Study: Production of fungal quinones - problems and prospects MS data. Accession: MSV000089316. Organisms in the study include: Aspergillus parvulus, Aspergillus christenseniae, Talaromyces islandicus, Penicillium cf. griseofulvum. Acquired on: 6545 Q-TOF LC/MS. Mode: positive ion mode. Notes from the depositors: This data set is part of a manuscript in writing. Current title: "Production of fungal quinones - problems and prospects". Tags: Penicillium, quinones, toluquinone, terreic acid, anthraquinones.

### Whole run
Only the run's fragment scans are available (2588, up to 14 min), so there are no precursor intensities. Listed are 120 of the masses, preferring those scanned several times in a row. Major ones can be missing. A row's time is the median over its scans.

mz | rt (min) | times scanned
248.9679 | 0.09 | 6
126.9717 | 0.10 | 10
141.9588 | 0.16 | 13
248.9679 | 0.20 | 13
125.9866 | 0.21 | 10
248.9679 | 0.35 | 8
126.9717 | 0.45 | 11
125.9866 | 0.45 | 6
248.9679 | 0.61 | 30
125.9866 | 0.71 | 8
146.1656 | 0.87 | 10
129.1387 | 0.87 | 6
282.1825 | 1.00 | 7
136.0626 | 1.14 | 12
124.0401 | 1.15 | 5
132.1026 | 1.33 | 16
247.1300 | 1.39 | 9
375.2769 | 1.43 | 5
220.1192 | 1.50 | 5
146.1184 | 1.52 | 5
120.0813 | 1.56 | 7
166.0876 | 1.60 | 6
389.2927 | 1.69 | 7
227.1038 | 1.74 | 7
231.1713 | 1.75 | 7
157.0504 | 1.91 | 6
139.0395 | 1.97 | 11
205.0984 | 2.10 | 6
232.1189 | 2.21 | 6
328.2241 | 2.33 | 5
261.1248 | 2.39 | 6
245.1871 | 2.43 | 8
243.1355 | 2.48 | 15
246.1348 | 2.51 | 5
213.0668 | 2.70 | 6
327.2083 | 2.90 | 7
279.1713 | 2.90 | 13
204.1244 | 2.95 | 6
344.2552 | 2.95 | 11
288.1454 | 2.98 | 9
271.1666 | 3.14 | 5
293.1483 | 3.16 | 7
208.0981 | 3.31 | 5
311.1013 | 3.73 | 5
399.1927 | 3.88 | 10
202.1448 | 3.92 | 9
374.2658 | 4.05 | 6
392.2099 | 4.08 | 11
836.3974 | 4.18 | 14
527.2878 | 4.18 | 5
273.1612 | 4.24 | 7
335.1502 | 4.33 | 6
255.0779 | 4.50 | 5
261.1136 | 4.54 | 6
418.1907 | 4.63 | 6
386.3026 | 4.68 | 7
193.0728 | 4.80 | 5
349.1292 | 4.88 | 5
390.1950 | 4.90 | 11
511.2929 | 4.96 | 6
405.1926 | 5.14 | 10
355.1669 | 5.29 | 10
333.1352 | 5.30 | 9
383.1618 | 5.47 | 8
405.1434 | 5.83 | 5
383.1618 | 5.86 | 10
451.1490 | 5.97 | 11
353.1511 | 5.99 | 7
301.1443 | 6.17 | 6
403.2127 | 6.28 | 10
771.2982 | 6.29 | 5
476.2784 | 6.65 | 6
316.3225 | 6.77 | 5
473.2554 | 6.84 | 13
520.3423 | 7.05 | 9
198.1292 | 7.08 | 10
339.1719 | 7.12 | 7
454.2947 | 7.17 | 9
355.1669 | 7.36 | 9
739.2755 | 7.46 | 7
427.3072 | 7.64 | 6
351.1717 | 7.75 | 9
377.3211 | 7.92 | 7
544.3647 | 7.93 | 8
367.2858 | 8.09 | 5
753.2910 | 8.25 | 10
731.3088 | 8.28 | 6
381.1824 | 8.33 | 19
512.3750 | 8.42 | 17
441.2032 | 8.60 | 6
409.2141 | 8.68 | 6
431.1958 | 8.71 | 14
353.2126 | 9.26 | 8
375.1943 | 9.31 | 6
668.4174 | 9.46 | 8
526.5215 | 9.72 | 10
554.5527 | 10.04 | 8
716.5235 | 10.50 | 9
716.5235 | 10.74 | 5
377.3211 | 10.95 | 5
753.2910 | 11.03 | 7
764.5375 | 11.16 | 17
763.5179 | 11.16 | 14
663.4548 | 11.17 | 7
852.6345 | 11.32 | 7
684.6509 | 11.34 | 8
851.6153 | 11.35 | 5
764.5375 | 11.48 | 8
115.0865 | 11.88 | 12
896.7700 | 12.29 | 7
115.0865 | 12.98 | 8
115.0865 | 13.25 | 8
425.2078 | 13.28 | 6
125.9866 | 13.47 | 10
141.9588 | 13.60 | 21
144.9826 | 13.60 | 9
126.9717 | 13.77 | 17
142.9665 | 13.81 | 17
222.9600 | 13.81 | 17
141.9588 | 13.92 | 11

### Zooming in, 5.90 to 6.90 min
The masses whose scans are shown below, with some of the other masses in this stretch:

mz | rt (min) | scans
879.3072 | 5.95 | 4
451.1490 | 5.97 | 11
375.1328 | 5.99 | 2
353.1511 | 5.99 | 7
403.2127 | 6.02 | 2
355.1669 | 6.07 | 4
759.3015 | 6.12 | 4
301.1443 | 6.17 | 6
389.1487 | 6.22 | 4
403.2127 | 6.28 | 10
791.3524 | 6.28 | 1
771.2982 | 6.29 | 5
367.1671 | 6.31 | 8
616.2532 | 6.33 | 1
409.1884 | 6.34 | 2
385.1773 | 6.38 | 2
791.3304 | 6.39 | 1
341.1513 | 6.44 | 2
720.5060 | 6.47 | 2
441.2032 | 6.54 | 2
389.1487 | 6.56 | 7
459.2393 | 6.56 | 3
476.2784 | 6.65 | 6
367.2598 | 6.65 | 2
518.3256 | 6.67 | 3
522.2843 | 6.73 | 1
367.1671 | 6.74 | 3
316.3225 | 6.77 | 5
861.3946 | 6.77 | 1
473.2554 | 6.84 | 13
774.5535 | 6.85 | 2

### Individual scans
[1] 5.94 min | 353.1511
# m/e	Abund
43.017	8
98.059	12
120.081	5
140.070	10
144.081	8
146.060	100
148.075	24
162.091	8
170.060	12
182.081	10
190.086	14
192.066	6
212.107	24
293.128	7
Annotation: Ion C20H21N2O4+, likely [M+H]+ of C20H20N2O4; structure open. Estimated probability 0.95.
Assigned peaks:
  43.017 C2H3O+
  98.059 C5H8NO+
  120.081 C8H10N+
  140.070 C7H10NO2+
  144.081 C10H10N+
  146.060 C9H8NO+
  148.075 C9H10NO+
  162.091 C10H12NO+
  170.060 C11H8NO+
  182.081 C9H12NO3+
  190.086 C11H12NO2+
  192.066 C10H10NO3+
  212.107 C14H14NO+
  293.128 C18H17N2O2+ (loss of C2H4O2)

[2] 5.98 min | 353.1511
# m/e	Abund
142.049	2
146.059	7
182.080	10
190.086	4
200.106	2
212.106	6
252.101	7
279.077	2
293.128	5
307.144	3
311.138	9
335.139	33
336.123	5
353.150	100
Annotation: Ion C20H21N2O4+, likely [M+H]+ of C20H20N2O4; structure open. Estimated probability 0.98.
Candidates for C20H20N2O4 [M+H]+, with the chance of each:
  CC(=O)C1=C(O)C2C3C4C(=O)Nc5cccc(c54)CC3C(C)(C)N2C1=O (in silico), p=0.12
  not listed, p=0.88
Assigned peaks:
  142.049 C6H8NO3+
  146.059 C9H8NO+
  182.080 C9H12NO3+
  190.086 C11H12NO2+
  200.106 C13H14NO+
  212.106 C14H14NO+
  252.101 C16H14NO2+
  279.077 C16H11N2O3+ (loss of C4H10O)
  293.128 C18H17N2O2+ (loss of C2H4O2)
  307.144 C19H19N2O2+ (loss of CH2O2)
  311.138 C18H19N2O3+ (loss of C2H2O)
  335.139 C20H19N2O3+ (loss of H2O)
  336.123 C20H18NO4+ (loss of NH3)
  353.150 precursor

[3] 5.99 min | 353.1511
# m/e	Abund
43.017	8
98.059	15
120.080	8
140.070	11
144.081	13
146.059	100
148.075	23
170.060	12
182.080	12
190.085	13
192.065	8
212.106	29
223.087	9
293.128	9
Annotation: Ion C20H21N2O4+, likely [M+H]+ of C20H20N2O4; structure open. Estimated probability 0.95.
Assigned peaks:
  43.017 C2H3O+
  98.059 C5H8NO+
  120.080 C8H10N+
  140.070 C7H10NO2+
  144.081 C10H10N+
  146.059 C9H8NO+
  148.075 C9H10NO+
  170.060 C11H8NO+
  182.080 C9H12NO3+
  190.085 C11H12NO2+
  192.065 C10H10NO3+
  212.106 C14H14NO+
  223.087 C14H11N2O+
  293.128 C18H17N2O2+ (loss of C2H4O2)

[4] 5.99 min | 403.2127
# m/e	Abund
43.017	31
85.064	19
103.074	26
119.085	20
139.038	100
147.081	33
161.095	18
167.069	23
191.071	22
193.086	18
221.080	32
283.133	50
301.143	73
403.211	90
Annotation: Level 3: related to the [M+H]+ ion of 7-desmethylcitreoviridin, COc1cc(=O)oc(C=CC=CC=CC=CC2(C)OC(C)C(C)(O)C2O)c1C, with +CH2 (+14.0157 Da). (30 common, 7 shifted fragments) So [M+H]+ of C23H30O6. Likely change: one more CH2 (methylated form or homolog). The scaffold is a hypothesis.
Assigned peaks:
  43.017 C2H3O+
  85.064 C5H9O+
  103.074 C5H11O2+
  119.085 C9H11+
  139.038 C7H7O3+
  147.081 C10H11O+
  161.095 C11H13O+
  167.069 C9H11O3+
  193.086 C11H13O3+
  221.080 C12H13O4+
  283.133 C18H19O3+
  301.143 C18H21O4+
  403.211 precursor

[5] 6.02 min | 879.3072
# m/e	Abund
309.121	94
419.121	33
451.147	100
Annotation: Tentative composition C44H48N4NaO14+. Estimated probability 0.50.

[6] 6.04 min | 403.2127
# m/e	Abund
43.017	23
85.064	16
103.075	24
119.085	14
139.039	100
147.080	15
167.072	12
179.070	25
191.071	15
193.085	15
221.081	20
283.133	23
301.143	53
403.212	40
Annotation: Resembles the [M+H]+ spectrum of 7-desmethylcitreoviridin (COc1cc(=O)oc(C=CC=CC=CC=CC2(C)OC(C)C(C)(O)C2O)c1C, m/z 389.1959); the precursor differs by +CH2. 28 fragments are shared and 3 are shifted. Ion C23H31O6+, neutral C23H30O6. Reads as one more CH2 (methylated form or homolog). The link is tentative.
Assigned peaks:
  43.017 C2H3O+
  85.064 C5H9O+
  103.075 C5H11O2+
  119.085 C9H11+
  139.039 C7H7O3+
  147.080 C10H11O+
  179.070 C10H11O3+
  193.085 C11H13O3+
  221.081 C12H13O4+
  283.133 C18H19O3+
  301.143 C18H21O4+
  403.212 precursor

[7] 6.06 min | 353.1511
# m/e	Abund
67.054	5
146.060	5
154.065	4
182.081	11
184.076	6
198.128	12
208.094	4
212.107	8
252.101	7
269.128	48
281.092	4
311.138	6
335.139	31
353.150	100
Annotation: Ion C20H21N2O4+, likely [M+H]+ of C20H20N2O4; structure open. Estimated probability 0.90.
Candidates for C20H20N2O4 [M+H]+, with the chance of each:
  CC(=O)C1=C(O)C2C3C4C(=O)Nc5cccc(c54)CC3C(C)(C)N2C1=O (in silico), p=0.12
  not listed, p=0.88
Assigned peaks:
  67.054 C5H7+
  146.060 C9H8NO+
  154.065 C11H8N+
  182.081 C9H12NO3+
  184.076 C12H10NO+
  198.128 C14H16N+
  212.107 C14H14NO+
  252.101 C16H14NO2+
  269.128 C16H17N2O2+ (loss of C4H4O2)
  281.092 C16H13N2O3+ (loss of C4H8O)
  311.138 C18H19N2O3+ (loss of C2H2O)
  335.139 C20H19N2O3+ (loss of H2O)
  353.150 precursor

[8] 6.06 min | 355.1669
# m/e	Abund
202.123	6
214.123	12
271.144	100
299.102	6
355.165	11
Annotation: Ion C20H23N2O4+, likely [M+H]+ of C20H22N2O4; structure open. Estimated probability 0.97. Likely class: Indoles and derivatives.
Candidates for C20H22N2O4 [M+H]+, with the chance of each:
  Asperorydine H, CNc1cccc2c1C(=O)C1C3C(O)=C(C(C)=O)C(=O)N3C(C)(C)C1C2, p=0.27
  not listed, p=0.73
Assigned peaks:
  202.123 C13H16NO+
  214.123 C14H16NO+
  271.144 C16H19N2O2+ (loss of C4H4O2)
  299.102 C16H15N2O4+ (loss of C4H8)
  355.165 precursor

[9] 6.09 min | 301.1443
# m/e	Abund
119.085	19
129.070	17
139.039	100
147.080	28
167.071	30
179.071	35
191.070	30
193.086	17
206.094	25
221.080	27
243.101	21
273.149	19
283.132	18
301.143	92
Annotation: Composition C18H21O4+; not identified further. Estimated probability 0.90.
Assigned peaks:
  119.085 C9H11+
  129.070 C10H9+
  139.039 C7H7O3+
  147.080 C10H11O+
  179.071 C10H11O3+
  191.070 C11H11O3+
  193.086 C11H13O3+
  206.094 C12H14O3+•
  221.080 C12H13O4+ (loss of C6H8)
  243.101 C15H15O3+ (loss of C3H6O)
  273.149 C17H21O3+ (loss of CO)
  283.132 C18H19O3+ (loss of H2O)
  301.143 precursor

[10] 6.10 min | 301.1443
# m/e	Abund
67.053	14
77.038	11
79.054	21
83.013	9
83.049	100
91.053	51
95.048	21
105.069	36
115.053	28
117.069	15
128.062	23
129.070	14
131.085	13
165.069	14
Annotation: Ion C18H21O4+, likely [M+H]+ of C18H20O4; structure open. Estimated probability 0.93.
Assigned peaks:
  67.053 C5H7+
  77.038 C6H5+
  79.054 C6H7+
  83.013 C4H3O2+
  83.049 C5H7O+
  91.053 C7H7+
  95.048 C6H7O+
  105.069 C8H9+
  117.069 C9H9+
  128.062 C10H8+•
  129.070 C10H9+
  131.085 C10H11+
  165.069 C13H9+

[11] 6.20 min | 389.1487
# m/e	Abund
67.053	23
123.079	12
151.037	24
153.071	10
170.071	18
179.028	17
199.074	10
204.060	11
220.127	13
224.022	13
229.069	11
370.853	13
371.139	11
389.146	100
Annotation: Ion C21H22N2NaO4+, likely [M+Na]+ of C21H22N2O4; structure open. Estimated probability 0.91. Likely class: Isoindoles and derivatives. This ion alone may not settle the call.
Assigned peaks:
  67.053 C5H7+
  123.079 C8H11O+
  151.037 C6H8NaO3+
  170.071 C10H11NaO+•
  199.074 C13H11O2+
  389.146 precursor

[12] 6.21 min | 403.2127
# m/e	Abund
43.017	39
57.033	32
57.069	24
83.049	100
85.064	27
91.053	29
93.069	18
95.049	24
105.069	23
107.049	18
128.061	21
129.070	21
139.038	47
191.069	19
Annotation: Ion C23H31O6+, likely [M+H]+ of C23H30O6; structure open. Estimated probability 0.98.
Candidates for C23H30O6 [M+H]+, with the chance of each:
  Citreoviridin, COc1cc(=O)oc(C=CC=CC=CC(C)=CC2(C)OC(C)C(C)(O)C2O)c1C, p=0.15
  Citreoviridin 1b, COc1cc(C=CC=CC=CC(C)=CC2(C)OC(C)C(C)(O)C2O)oc(=O)c1C, p=0.11
  COc1cc(=O)oc(C2(C)OC2C(C)=CC(C)=CC2(C)OC(C)C3(C)OC23)c1C, p=0.06
  not listed, p=0.68
Assigned peaks:
  43.017 C2H3O+
  57.033 C3H5O+
  57.069 C4H9+
  83.049 C5H7O+
  85.064 C5H9O+
  91.053 C7H7+
  93.069 C7H9+
  95.049 C6H7O+
  105.069 C8H9+
  107.049 C7H7O+
  128.061 C10H8+•
  129.070 C10H9+
  139.038 C7H7O3+
  191.069 C11H11O3+

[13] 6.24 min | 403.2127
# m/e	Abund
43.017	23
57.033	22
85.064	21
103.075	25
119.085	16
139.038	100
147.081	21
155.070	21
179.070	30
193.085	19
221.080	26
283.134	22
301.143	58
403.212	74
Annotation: Level 3: related to the [M+H]+ ion of 7-desmethylcitreoviridin, COc1cc(=O)oc(C=CC=CC=CC=CC2(C)OC(C)C(C)(O)C2O)c1C, with +CH2 (+14.0157 Da). 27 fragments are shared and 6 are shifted. Formula C23H30O6, [M+H]+. Reads as one more CH2 (methylated form or homolog). The scaffold is a hypothesis.
Assigned peaks:
  43.017 C2H3O+
  57.033 C3H5O+
  85.064 C5H9O+
  103.075 C5H11O2+
  119.085 C9H11+
  139.038 C7H7O3+
  147.081 C10H11O+
  155.070 C8H11O3+
  179.070 C10H11O3+
  193.085 C11H13O3+
  221.080 C12H13O4+
  301.143 C18H21O4+
  403.212 precursor

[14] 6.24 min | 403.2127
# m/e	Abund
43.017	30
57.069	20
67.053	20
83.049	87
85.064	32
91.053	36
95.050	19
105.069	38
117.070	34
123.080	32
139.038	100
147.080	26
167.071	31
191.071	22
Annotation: Ion C23H31O6+, likely [M+H]+ of C23H30O6; structure open. Estimated probability 0.97.
Candidates for C23H30O6 [M+H]+, with the chance of each:
  Citreoviridin, COc1cc(=O)oc(C=CC=CC=CC(C)=CC2(C)OC(C)C(C)(O)C2O)c1C, p=0.15
  Citreoviridin 1b, COc1cc(C=CC=CC=CC(C)=CC2(C)OC(C)C(C)(O)C2O)oc(=O)c1C, p=0.11
  COc1cc(=O)oc(C2(C)OC2C(C)=CC(C)=CC2(C)OC(C)C3(C)OC23)c1C, p=0.06
  not listed, p=0.68
Assigned peaks:
  57.069 C4H9+
  67.053 C5H7+
  83.049 C5H7O+
  85.064 C5H9O+
  91.053 C7H7+
  95.050 C6H7O+
  105.069 C8H9+
  117.070 C9H9+
  123.080 C8H11O+
  139.038 C7H7O3+
  147.080 C10H11O+
  191.071 C11H11O3+

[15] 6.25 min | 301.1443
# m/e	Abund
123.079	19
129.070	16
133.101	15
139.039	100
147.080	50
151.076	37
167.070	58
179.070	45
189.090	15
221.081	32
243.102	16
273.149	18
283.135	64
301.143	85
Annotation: Composition C18H21O4+; not identified further. May be an in-source fragment. Estimated probability 0.99.
Assigned peaks:
  123.079 C8H11O+
  129.070 C10H9+
  133.101 C10H13+
  139.039 C7H7O3+
  147.080 C10H11O+
  167.070 C9H11O3+
  179.070 C10H11O3+
  189.090 C12H13O2+
  221.081 C12H13O4+ (loss of C6H8)
  243.102 C15H15O3+ (loss of C3H6O)
  273.149 C17H21O3+ (loss of CO)
  301.143 precursor

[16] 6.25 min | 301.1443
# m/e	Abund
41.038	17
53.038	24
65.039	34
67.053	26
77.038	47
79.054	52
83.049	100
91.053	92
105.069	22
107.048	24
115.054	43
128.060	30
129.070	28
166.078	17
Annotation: Composition C18H21O4+; not identified further. May be an in-source fragment. Estimated probability 0.95.
Assigned peaks:
  41.038 C3H5+
  53.038 C4H5+
  65.039 C5H5+
  67.053 C5H7+
  77.038 C6H5+
  79.054 C6H7+
  83.049 C5H7O+
  91.053 C7H7+
  105.069 C8H9+
  107.048 C7H7O+
  115.054 C9H7+
  129.070 C10H9+
  166.078 C13H10+•

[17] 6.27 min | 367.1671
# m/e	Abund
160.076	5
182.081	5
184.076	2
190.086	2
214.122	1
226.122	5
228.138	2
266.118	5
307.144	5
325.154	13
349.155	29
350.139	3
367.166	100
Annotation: Ion C21H23N2O4+, likely [M+H]+ of C21H22N2O4; structure open. Estimated probability 0.98. Likely class: Isoindoles and derivatives.
Candidates for C21H22N2O4 [M+H]+, with the chance of each:
  Speradine a, CC(=O)C1=C(O)C2C3C4C(=O)N(C)c5cccc(c54)CC3C(C)(C)N2C1=O, p=0.40
  not listed, p=0.60
Assigned peaks:
  160.076 C10H10NO+
  182.081 C9H12NO3+
  184.076 C12H10NO+
  190.086 C11H12NO2+
  214.122 C14H16NO+
  226.122 C15H16NO+
  228.138 C15H18NO+
  266.118 C17H16NO2+
  307.144 C19H19N2O2+ (loss of C2H4O2)
  325.154 C19H21N2O3+ (loss of C2H2O)
  349.155 C21H21N2O3+ (loss of H2O)
  350.139 C21H20NO4+ (loss of NH3)
  367.166 precursor

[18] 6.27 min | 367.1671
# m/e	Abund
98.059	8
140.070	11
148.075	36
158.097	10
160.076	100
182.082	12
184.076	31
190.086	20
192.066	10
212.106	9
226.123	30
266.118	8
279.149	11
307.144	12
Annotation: Best formula C21H22N2O4 as [M+H]+; not identified further.
Assigned peaks:
  98.059 C5H8NO+
  140.070 C7H10NO2+
  148.075 C9H10NO+
  158.097 C11H12N+
  160.076 C10H10NO+
  182.082 C9H12NO3+
  184.076 C12H10NO+
  190.086 C11H12NO2+
  192.066 C10H10NO3+
  212.106 C14H14NO+
  226.123 C15H16NO+
  266.118 C17H16NO2+
  279.149 C18H19N2O+ (loss of C3H4O3)
  307.144 C19H19N2O2+ (loss of C2H4O2)

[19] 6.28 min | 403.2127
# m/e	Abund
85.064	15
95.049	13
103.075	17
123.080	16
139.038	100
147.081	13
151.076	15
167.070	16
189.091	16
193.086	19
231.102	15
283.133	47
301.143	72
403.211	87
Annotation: Ion C23H31O6+, likely [M+H]+ of C23H30O6; structure open. Estimated probability 0.95. Likely class: Pyrans.
Assigned peaks:
  85.064 C5H9O+
  95.049 C6H7O+
  103.075 C5H11O2+
  123.080 C8H11O+
  139.038 C7H7O3+
  147.081 C10H11O+
  151.076 C9H11O2+
  167.070 C9H11O3+
  189.091 C12H13O2+
  193.086 C11H13O3+
  231.102 C14H15O3+
  283.133 C18H19O3+
  301.143 C18H21O4+
  403.211 precursor

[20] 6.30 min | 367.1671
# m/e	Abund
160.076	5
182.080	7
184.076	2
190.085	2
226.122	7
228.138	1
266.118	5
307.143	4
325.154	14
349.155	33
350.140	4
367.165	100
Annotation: Ion C21H23N2O4+, likely [M+H]+ of C21H22N2O4; structure open. Estimated probability 0.98. Likely class: Isoindoles and derivatives.
Candidates for C21H22N2O4 [M+H]+, with the chance of each:
  Speradine a, CC(=O)C1=C(O)C2C3C4C(=O)N(C)c5cccc(c54)CC3C(C)(C)N2C1=O, p=0.40
  not listed, p=0.60
Assigned peaks:
  160.076 C10H10NO+
  182.080 C9H12NO3+
  184.076 C12H10NO+
  190.085 C11H12NO2+
  226.122 C15H16NO+
  228.138 C15H18NO+
  266.118 C17H16NO2+
  307.143 C19H19N2O2+ (loss of C2H4O2)
  325.154 C19H21N2O3+ (loss of C2H2O)
  349.155 C21H21N2O3+ (loss of H2O)
  350.140 C21H20NO4+ (loss of NH3)
  367.165 precursor

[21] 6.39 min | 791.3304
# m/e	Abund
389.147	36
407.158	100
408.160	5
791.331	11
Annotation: Tentative composition C42H48N4NaO10+. Estimated probability 0.66.

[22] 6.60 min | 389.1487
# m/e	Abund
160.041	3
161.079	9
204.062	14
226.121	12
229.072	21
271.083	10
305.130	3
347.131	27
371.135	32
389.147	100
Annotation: Tentative composition C21H22N2NaO4+. Estimated probability 0.65.
Assigned peaks:
  204.062 C9H11NNaO3+
  226.121 C15H16NO+
  229.072 C14H10N2Na+
  271.083 C16H12N2NaO+
  371.135 C21H20N2NaO3+ (loss of H2O)
  389.147 precursor

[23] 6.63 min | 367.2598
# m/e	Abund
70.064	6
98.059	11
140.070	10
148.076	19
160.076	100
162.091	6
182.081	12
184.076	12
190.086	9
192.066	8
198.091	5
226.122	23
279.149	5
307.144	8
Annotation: Formula candidates: C20H35N2O4+, score 0.26. Fragments with one fitting formula: 140.070 C7H10NO2+, 70.064 C4H8N+.

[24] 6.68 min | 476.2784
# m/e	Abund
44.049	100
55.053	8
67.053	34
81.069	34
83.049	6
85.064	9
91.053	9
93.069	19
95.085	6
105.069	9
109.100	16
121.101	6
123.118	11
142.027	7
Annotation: A weak lead: LPE 18:3, C23H42NO7P, [M+H]+. A better scan would help confirm this. Estimated probability 0.59.
Assigned peaks:
  44.049 C2H6N+
  55.053 C4H7+
  67.053 C5H7+
  81.069 C6H9+
  83.049 C5H7O+
  85.064 C5H9O+
  91.053 C7H7+
  93.069 C7H9+
  95.085 C7H11+
  105.069 C8H9+
  109.100 C8H13+
  121.101 C9H13+

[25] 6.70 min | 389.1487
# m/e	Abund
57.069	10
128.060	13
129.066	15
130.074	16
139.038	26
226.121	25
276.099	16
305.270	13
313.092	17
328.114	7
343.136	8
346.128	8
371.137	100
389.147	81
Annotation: Ion C21H22N2NaO4+, likely [M+Na]+ of C21H22N2O4; structure open. This ion alone may not settle the call. Estimated probability 0.80.
Assigned peaks:
  57.069 C4H9+
  139.038 C7H7O3+
  226.121 C15H16NO+
  276.099 C16H15NNaO2+
  313.092 C18H14N2NaO2+ (loss of C3H8O2)
  371.137 C21H20N2NaO3+ (loss of H2O)
  389.147 precursor

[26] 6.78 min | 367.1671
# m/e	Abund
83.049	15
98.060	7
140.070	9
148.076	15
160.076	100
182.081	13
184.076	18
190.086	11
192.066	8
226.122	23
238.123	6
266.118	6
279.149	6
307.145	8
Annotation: Ion C21H23N2O4+, likely [M+H]+ of C21H22N2O4; structure open. Estimated probability 0.94.
Candidates for C21H22N2O4 [M+H]+, with the chance of each:
  Speradine a, CC(=O)C1=C(O)C2C3C4C(=O)N(C)c5cccc(c54)CC3C(C)(C)N2C1=O, p=0.42
  not listed, p=0.58
Assigned peaks:
  83.049 C5H7O+
  98.060 C5H8NO+
  140.070 C7H10NO2+
  148.076 C9H10NO+
  160.076 C10H10NO+
  182.081 C9H12NO3+
  184.076 C12H10NO+
  190.086 C11H12NO2+
  226.122 C15H16NO+
  238.123 C16H16NO+
  266.118 C17H16NO2+
  279.149 C18H19N2O+ (loss of C3H4O3)
  307.145 C19H19N2O2+ (loss of C2H4O2)

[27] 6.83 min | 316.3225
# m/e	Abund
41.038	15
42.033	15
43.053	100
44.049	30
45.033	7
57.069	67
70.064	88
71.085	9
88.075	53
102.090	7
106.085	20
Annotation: Composition C19H42NO2+; not identified further. Estimated probability 0.94. Likely class: Organonitrogen compounds.
Assigned peaks:
  41.038 C3H5+
  42.033 C2H4N+
  43.053 C3H7+
  44.049 C2H6N+
  45.033 C2H5O+
  57.069 C4H9+
  70.064 C4H8N+
  71.085 C5H11+
  88.075 C4H10NO+
  102.090 C5H12NO+
  106.085 C4H12NO2+

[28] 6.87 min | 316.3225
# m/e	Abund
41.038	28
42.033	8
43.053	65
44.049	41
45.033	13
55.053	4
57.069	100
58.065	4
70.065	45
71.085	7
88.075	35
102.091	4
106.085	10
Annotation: Ion C19H42NO2+, likely [M+H]+ of C19H41NO2; structure open. Estimated probability 0.94. Likely class: Organonitrogen compounds.
Candidates for C19H41NO2 [M+H]+, with the chance of each:
  2-[2-hydroxyethyl(pentadecyl)amino]ethanol, CCCCCCCCCCCCCCCN(CCO)CCO, p=0.44
  2-[2-hydroxyethyl(13-methyltetradecyl)amino]ethanol, CC(C)CCCCCCCCCCCCN(CCO)CCO, p=0.04
  not listed, p=0.52
Assigned peaks:
  41.038 C3H5+
  43.053 C3H7+
  44.049 C2H6N+
  45.033 C2H5O+
  55.053 C4H7+
  57.069 C4H9+
  58.065 C3H8N+
  70.065 C4H8N+
  71.085 C5H11+
  88.075 C4H10NO+
  102.091 C5H12NO+
  106.085 C4H12NO2+

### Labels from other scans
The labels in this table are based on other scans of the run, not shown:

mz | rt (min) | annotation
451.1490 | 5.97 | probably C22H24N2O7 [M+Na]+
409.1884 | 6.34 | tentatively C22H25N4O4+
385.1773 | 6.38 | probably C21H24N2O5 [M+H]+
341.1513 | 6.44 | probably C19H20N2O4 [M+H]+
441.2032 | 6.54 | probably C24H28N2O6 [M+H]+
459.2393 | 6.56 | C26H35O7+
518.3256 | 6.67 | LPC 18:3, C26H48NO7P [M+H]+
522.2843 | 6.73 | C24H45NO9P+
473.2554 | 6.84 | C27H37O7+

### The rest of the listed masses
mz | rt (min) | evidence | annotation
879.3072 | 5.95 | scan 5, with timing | probably [2M+Na]+ of the molecule that gives 451.1490 (C22H24N2O7)
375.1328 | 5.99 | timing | probably [M+Na]+ of the molecule that gives 353.1511 (C20H20N2O4)
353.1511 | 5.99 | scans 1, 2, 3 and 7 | probably C20H20N2O4 [M+H]+
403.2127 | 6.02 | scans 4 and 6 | probably C23H30O6 [M+H]+
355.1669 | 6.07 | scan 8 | probably C20H22N2O4 [M+H]+
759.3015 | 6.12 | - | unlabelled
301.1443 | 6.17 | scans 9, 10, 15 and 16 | probably C18H20O4 [M+H]+
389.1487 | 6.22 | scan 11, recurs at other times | probably C21H22N2O4 [M+Na]+ (perhaps background, or a peak's tail)
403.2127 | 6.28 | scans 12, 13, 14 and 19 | probably C23H30O6 [M+H]+
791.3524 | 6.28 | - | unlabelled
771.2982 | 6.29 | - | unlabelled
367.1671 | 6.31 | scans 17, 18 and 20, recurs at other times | probably C21H22N2O4 [M+H]+ (perhaps background, or a peak's tail)
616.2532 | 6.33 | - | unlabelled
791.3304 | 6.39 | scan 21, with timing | probably [2M+Na]+ of the molecule that gives 385.1773 (C21H24N2O5)
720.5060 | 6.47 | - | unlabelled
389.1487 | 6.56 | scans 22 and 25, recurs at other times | probably C21H22N2O4 [M+Na]+ (perhaps background, or a peak's tail)
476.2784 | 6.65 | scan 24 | tentatively LPE 18:3, C23H42NO7P [M+H]+
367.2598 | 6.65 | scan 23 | unlabelled
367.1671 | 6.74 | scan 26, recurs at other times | probably C21H22N2O4 [M+H]+ (perhaps background, or a peak's tail)
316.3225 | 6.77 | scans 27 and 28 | probably C19H41NO2 [M+H]+
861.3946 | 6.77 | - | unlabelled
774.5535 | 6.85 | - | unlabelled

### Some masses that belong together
- At 5.97 min, 2 masses probably come from one molecule, C22H24N2O7: 451.1490 [M+Na]+ and 879.3072 [2M+Na]+.
- At 5.99 min, 2 masses probably come from one molecule, C20H20N2O4: 353.1511 [M+H]+ and 375.1328 [M+Na]+.
- At 6.38 min, 2 masses probably come from one molecule, C21H24N2O5: 385.1773 [M+H]+ and 791.3304 [2M+Na]+.